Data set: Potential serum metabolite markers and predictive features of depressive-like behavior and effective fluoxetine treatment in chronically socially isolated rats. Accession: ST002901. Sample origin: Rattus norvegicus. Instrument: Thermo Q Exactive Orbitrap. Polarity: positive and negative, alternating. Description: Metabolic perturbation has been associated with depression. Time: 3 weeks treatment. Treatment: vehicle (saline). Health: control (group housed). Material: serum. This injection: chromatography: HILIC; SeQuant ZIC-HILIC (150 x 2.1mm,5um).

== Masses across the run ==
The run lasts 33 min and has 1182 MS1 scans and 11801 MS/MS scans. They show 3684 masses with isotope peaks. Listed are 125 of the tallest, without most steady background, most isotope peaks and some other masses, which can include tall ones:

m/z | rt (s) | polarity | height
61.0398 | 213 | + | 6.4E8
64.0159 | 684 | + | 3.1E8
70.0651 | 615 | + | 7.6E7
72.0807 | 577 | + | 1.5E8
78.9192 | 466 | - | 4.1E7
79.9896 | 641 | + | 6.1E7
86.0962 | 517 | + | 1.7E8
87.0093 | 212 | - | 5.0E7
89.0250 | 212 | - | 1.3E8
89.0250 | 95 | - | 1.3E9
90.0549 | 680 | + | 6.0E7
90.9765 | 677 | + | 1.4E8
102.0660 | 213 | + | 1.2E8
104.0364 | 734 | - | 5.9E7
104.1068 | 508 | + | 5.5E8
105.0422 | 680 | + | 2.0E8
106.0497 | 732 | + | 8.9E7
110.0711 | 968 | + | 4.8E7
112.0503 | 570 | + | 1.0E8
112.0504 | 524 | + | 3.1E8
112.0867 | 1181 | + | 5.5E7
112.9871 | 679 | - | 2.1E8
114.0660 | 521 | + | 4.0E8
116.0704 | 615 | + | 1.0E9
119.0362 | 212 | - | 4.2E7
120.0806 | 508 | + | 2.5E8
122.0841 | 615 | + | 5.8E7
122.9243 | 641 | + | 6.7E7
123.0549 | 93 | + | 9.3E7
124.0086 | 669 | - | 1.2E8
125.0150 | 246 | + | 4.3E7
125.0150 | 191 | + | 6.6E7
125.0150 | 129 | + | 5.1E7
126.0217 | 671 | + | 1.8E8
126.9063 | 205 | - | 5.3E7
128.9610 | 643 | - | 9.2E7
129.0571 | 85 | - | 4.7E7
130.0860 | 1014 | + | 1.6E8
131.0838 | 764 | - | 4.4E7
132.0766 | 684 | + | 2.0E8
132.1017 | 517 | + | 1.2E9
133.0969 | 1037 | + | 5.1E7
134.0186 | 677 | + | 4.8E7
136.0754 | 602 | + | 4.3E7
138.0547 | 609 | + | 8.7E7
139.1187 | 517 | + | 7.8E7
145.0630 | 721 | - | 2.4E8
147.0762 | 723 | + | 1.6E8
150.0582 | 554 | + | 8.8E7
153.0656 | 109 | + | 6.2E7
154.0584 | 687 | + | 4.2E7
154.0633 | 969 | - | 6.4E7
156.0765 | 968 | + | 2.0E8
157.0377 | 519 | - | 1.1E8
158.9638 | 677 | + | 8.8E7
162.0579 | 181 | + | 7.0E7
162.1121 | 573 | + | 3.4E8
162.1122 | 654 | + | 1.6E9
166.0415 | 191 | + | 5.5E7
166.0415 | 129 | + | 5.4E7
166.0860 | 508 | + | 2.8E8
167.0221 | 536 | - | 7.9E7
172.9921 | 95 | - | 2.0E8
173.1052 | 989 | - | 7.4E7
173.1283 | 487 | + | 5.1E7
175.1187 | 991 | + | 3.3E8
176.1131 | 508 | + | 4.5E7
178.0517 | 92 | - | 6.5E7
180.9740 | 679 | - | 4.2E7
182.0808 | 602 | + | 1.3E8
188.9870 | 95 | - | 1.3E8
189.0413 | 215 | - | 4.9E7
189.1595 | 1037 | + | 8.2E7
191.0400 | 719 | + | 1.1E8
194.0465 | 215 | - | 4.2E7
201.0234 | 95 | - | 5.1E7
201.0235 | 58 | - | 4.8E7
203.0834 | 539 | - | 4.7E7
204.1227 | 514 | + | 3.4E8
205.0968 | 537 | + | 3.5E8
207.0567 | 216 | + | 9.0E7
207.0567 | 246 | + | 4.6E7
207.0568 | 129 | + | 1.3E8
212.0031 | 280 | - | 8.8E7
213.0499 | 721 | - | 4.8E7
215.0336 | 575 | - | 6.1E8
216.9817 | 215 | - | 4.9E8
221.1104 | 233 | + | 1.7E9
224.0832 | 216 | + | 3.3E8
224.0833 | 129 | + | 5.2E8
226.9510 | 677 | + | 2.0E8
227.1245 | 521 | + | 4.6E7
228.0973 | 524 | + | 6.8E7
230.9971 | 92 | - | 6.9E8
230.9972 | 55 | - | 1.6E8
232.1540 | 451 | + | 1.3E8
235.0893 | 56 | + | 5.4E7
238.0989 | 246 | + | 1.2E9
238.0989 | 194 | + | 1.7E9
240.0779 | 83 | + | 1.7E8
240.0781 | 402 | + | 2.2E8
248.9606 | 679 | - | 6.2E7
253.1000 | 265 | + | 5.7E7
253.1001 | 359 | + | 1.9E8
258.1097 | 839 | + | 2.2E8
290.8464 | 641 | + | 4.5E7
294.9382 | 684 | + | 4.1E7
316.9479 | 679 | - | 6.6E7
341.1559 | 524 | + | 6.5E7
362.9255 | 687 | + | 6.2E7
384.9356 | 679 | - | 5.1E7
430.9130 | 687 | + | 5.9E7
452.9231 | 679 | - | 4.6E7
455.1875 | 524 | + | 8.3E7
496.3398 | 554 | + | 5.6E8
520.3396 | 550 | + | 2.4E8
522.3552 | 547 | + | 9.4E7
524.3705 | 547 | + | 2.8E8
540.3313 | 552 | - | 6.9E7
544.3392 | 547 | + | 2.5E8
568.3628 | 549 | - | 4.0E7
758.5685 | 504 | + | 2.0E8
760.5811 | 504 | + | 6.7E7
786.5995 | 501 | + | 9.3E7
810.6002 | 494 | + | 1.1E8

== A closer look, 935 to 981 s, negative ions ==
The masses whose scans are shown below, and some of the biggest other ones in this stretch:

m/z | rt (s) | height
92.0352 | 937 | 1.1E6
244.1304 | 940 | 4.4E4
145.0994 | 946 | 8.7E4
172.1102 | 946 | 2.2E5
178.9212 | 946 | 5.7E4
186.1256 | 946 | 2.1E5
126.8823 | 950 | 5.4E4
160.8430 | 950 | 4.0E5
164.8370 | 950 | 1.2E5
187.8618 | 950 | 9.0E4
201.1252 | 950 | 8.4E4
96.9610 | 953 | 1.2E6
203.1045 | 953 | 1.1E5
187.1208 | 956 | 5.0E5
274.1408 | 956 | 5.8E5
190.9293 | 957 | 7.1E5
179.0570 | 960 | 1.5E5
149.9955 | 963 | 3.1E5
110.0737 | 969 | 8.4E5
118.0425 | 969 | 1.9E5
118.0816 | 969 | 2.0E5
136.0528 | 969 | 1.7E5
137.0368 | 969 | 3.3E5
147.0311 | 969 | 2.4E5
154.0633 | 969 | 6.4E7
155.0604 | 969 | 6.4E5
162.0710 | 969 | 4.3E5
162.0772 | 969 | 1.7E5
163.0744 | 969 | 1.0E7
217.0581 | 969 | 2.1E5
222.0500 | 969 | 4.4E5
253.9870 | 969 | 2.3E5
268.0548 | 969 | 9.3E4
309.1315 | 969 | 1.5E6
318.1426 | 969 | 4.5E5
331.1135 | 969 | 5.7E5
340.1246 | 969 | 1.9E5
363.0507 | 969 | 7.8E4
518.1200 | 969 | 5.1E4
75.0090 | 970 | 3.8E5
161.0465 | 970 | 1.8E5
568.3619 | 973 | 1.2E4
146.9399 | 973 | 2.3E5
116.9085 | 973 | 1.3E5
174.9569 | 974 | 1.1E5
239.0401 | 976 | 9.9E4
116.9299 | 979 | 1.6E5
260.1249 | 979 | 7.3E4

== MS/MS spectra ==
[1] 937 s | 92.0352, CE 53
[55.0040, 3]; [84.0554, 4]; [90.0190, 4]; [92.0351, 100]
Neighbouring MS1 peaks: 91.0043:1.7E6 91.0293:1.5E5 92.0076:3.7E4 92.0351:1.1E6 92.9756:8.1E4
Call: Best ion formula, uncertain: C2H6NO3-.

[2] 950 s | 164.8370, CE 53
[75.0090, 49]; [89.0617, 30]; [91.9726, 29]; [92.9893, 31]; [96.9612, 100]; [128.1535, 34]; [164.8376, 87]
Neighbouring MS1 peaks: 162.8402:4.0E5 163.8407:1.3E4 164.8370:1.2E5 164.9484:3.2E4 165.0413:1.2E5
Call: Likely inorganic or metal-containing ion. This scan alone may not settle the call. The spectrum may be mixed.

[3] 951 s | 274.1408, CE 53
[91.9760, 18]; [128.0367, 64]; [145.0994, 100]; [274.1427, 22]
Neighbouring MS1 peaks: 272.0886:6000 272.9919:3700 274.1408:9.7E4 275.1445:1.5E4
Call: Best ion formula, uncertain: C11H20N3O5-. This scan alone may not settle the call.
Assigned peaks: m/z 128.0367 C5H6NO3- loss of C6H14N2O2 | m/z 145.0994 C6H13N2O2- loss of C5H7NO3 | m/z 274.1427 precursor

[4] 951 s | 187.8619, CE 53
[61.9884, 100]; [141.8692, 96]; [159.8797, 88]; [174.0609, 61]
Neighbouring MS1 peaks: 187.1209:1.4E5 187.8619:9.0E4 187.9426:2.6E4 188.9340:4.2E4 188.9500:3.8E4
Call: Likely inorganic or metal-containing ion. This scan alone may not settle the call.

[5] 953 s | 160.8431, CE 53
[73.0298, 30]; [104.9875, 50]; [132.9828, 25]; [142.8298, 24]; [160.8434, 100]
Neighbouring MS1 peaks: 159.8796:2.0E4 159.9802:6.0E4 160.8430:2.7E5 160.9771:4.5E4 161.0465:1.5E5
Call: Likely inorganic or metal-containing ion.

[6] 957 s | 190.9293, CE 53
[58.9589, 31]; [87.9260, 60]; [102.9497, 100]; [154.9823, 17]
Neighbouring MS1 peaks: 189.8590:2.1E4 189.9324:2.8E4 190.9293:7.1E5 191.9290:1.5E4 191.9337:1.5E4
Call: Likely inorganic or metal-containing ion. This scan alone may not settle the call.

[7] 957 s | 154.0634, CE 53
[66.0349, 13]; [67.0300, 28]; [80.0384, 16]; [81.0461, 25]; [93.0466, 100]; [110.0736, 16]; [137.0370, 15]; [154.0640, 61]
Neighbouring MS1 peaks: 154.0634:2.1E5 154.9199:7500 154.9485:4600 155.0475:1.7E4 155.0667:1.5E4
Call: Neutral losses: NH3 to 137.0370, CO2 to 110.0736.

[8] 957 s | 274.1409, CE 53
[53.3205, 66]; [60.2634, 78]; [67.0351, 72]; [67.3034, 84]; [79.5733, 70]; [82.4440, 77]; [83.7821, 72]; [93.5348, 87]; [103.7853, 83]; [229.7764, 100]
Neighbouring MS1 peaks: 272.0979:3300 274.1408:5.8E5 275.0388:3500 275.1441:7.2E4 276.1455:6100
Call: Best ion formula, uncertain: C11H20N3O5-. This scan alone may not settle the call. Some main peaks are unassigned, so the spectrum may be mixed.

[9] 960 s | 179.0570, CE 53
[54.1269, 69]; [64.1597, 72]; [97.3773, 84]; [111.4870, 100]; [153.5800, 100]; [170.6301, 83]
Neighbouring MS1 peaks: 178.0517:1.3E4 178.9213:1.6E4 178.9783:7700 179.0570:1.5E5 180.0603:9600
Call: Best ion formula, uncertain: C7H7N4O2-. This scan alone may not settle the call. Some main peaks are unassigned, so the spectrum may be mixed.

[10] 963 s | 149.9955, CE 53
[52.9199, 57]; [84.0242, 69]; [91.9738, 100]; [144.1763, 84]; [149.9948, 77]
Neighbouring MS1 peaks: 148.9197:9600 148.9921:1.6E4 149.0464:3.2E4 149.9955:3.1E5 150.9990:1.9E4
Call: Likely inorganic or metal-containing ion. This scan alone may not settle the call.

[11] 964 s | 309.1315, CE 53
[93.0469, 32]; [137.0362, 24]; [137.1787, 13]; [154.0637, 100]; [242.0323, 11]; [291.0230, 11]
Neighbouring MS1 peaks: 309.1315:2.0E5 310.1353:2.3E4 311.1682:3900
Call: Best ion formula, uncertain: C12H17N6O4-. Likely class: Carboxylic acids and derivatives.
Assigned peaks: m/z 93.0469 C5H5N2- | m/z 137.0362 C6H5N2O2- loss of C6H12N4O2

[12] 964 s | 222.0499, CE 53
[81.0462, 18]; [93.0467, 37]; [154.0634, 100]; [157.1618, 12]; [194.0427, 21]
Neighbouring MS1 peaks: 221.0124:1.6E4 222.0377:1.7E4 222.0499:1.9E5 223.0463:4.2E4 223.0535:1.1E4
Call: Unassigned.

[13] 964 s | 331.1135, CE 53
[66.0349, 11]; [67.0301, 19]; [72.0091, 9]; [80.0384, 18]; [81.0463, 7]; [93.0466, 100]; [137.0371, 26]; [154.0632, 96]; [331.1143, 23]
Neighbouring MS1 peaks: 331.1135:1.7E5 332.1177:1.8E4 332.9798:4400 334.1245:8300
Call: Best ion formula, uncertain: C12H16N6NaO4-. This ion alone may not settle the call.
Assigned peaks: m/z 66.0349 C4H4N- | m/z 67.0301 C3H3N2- | m/z 72.0091 C2H2NO2- | m/z 80.0384 C4H4N2-• | m/z 81.0463 C4H5N2- | m/z 93.0466 C5H5N2- | m/z 154.0632 C6H8N3O2- loss of C6H8N3NaO2 | m/z 331.1143 precursor

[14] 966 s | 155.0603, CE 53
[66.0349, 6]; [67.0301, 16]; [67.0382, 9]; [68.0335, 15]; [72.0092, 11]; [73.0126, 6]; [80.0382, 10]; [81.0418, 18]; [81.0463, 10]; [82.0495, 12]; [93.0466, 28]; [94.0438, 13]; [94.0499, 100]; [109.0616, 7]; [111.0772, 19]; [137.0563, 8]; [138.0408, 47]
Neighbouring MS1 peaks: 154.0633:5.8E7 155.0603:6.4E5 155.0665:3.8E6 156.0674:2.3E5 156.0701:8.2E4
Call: Unassigned. The spectrum may be mixed.

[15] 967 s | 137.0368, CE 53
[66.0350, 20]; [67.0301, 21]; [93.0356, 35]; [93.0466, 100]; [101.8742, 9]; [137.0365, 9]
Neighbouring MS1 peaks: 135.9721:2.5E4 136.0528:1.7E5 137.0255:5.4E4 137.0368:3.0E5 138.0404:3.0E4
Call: Best ion formula, uncertain: C6H5N2O2-.
Assigned peaks: m/z 66.0350 C4H4N- loss of C2HNO2 | m/z 67.0301 C3H3N2- loss of C3H2O2 | m/z 93.0466 C5H5N2- loss of CO2 | m/z 137.0365 precursor

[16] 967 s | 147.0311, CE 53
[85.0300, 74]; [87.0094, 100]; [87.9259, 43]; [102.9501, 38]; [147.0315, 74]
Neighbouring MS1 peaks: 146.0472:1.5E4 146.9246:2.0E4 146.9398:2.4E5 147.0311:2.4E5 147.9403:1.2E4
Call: Best ion formula, uncertain: C5H7O5-. The spectrum may be mixed.
Assigned peaks: m/z 85.0300 C4H5O2- loss of CH2O3 | m/z 87.0094 C3H3O3- loss of C2H4O2 | m/z 147.0315 precursor

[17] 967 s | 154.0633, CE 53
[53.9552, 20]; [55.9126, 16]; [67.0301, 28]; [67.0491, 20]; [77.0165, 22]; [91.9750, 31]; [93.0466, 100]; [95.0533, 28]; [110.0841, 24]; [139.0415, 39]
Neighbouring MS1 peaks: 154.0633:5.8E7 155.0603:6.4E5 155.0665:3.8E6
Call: Best ion formula, uncertain: C6H8N3O2-. Some main peaks are unassigned, so the spectrum may be mixed.

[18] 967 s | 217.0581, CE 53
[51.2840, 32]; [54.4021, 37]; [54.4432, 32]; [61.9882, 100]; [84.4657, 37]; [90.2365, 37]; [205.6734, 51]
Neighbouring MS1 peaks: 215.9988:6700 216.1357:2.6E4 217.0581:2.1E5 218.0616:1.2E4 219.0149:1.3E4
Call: Best ion formula, uncertain: C7H13N4S2-. This scan alone may not settle the call. Some main peaks are unassigned, so the spectrum may be mixed.

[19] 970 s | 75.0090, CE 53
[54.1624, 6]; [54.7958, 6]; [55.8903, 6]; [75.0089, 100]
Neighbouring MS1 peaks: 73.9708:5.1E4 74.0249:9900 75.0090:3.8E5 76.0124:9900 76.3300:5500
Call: Best ion formula, uncertain: C2H3O3-. May be an in-source fragment.

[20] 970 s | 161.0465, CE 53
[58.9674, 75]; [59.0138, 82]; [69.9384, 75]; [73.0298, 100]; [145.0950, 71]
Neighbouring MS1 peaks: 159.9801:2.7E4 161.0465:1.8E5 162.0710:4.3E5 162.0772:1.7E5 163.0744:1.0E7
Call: Best ion formula, uncertain: C7H5N4O-. This ion alone may not settle the call. Some main peaks are unassigned, so the spectrum may be mixed.

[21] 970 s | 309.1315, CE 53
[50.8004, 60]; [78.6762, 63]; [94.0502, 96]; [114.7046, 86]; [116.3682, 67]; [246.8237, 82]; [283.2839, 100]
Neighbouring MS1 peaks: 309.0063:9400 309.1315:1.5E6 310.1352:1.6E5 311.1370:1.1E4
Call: Ion formula C12H17N6O4-; adduct and structure open. This ion alone may not settle the call. Some main peaks are unassigned, so the spectrum may be mixed.

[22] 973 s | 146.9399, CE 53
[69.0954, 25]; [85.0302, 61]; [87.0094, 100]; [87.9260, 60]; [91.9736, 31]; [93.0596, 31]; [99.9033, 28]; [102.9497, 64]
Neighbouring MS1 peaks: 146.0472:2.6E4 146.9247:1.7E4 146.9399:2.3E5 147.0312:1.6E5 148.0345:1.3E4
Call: Likely inorganic or metal-containing ion. This scan alone may not settle the call.

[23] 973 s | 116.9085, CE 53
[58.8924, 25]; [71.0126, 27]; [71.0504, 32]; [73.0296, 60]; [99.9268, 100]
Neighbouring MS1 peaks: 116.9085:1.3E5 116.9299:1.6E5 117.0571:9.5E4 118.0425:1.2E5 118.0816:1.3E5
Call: Not annotated. The spectrum may be mixed.

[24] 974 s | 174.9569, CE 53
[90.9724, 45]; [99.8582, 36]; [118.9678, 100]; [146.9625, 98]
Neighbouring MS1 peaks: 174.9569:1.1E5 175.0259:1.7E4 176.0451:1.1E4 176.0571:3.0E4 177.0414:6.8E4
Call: Likely calcium adduct ion: CaC3H3O6-.

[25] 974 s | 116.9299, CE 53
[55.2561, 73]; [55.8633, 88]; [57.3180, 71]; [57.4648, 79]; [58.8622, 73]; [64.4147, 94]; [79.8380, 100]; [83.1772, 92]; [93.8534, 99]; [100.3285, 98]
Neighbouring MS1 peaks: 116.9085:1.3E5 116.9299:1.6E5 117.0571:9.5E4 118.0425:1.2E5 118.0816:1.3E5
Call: Likely inorganic or metal-containing ion. This scan alone may not settle the call. The spectrum may be mixed.

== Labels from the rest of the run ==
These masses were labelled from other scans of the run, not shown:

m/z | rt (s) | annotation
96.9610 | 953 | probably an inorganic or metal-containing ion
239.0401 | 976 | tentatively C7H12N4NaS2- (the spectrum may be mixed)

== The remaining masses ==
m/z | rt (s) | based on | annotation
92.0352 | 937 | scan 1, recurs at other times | tentatively C2H6NO3- (perhaps background, or a peak's tail)
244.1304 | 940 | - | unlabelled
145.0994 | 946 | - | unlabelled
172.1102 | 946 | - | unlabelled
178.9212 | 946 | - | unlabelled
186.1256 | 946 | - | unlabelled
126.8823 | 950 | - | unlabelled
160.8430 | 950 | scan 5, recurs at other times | probably an inorganic or metal-containing ion (perhaps background, or a peak's tail)
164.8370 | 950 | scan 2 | probably an inorganic or metal-containing ion
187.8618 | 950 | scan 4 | probably an inorganic or metal-containing ion
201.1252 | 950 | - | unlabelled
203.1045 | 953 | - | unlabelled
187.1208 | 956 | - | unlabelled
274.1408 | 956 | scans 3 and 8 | tentatively C11H20N3O5-
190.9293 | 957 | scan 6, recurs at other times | probably an inorganic or metal-containing ion (perhaps background, or a peak's tail)
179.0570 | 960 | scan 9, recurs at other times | tentatively C7H7N4O2- (the spectrum may be mixed) (perhaps background, or a peak's tail)
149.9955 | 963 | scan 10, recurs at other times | probably an inorganic or metal-containing ion (perhaps background, or a peak's tail)
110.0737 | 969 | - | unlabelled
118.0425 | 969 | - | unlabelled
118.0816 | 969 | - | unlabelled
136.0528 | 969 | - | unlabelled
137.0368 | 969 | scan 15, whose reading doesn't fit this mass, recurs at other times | unlabelled (perhaps background, or a peak's tail)
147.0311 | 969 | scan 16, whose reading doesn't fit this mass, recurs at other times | unlabelled (perhaps background, or a peak's tail)
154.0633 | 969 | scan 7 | unlabelled
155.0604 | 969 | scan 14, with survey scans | probably an isotope peak of 154.0633
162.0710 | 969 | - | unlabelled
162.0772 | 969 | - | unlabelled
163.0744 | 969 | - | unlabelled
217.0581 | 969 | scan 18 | tentatively C7H13N4S2- (the spectrum may be mixed)
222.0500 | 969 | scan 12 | unlabelled
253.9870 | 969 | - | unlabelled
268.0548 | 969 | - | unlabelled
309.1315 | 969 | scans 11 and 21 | tentatively C12H17N6O4-
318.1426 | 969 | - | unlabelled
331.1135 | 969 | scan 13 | tentatively C12H16N6NaO4-
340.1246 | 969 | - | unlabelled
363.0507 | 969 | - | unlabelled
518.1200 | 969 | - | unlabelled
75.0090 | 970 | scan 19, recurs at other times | tentatively C2H3O3- (perhaps background, or a peak's tail)
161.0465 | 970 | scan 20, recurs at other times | tentatively C7H5N4O- (the spectrum may be mixed) (perhaps background, or a peak's tail)
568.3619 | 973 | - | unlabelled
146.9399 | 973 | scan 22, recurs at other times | probably an inorganic or metal-containing ion (perhaps background, or a peak's tail)
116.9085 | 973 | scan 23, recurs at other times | unlabelled (perhaps background, or a peak's tail)
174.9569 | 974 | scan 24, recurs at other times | probably a calcium adduct ion (perhaps background, or a peak's tail)
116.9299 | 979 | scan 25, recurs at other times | probably an inorganic or metal-containing ion (perhaps background, or a peak's tail)
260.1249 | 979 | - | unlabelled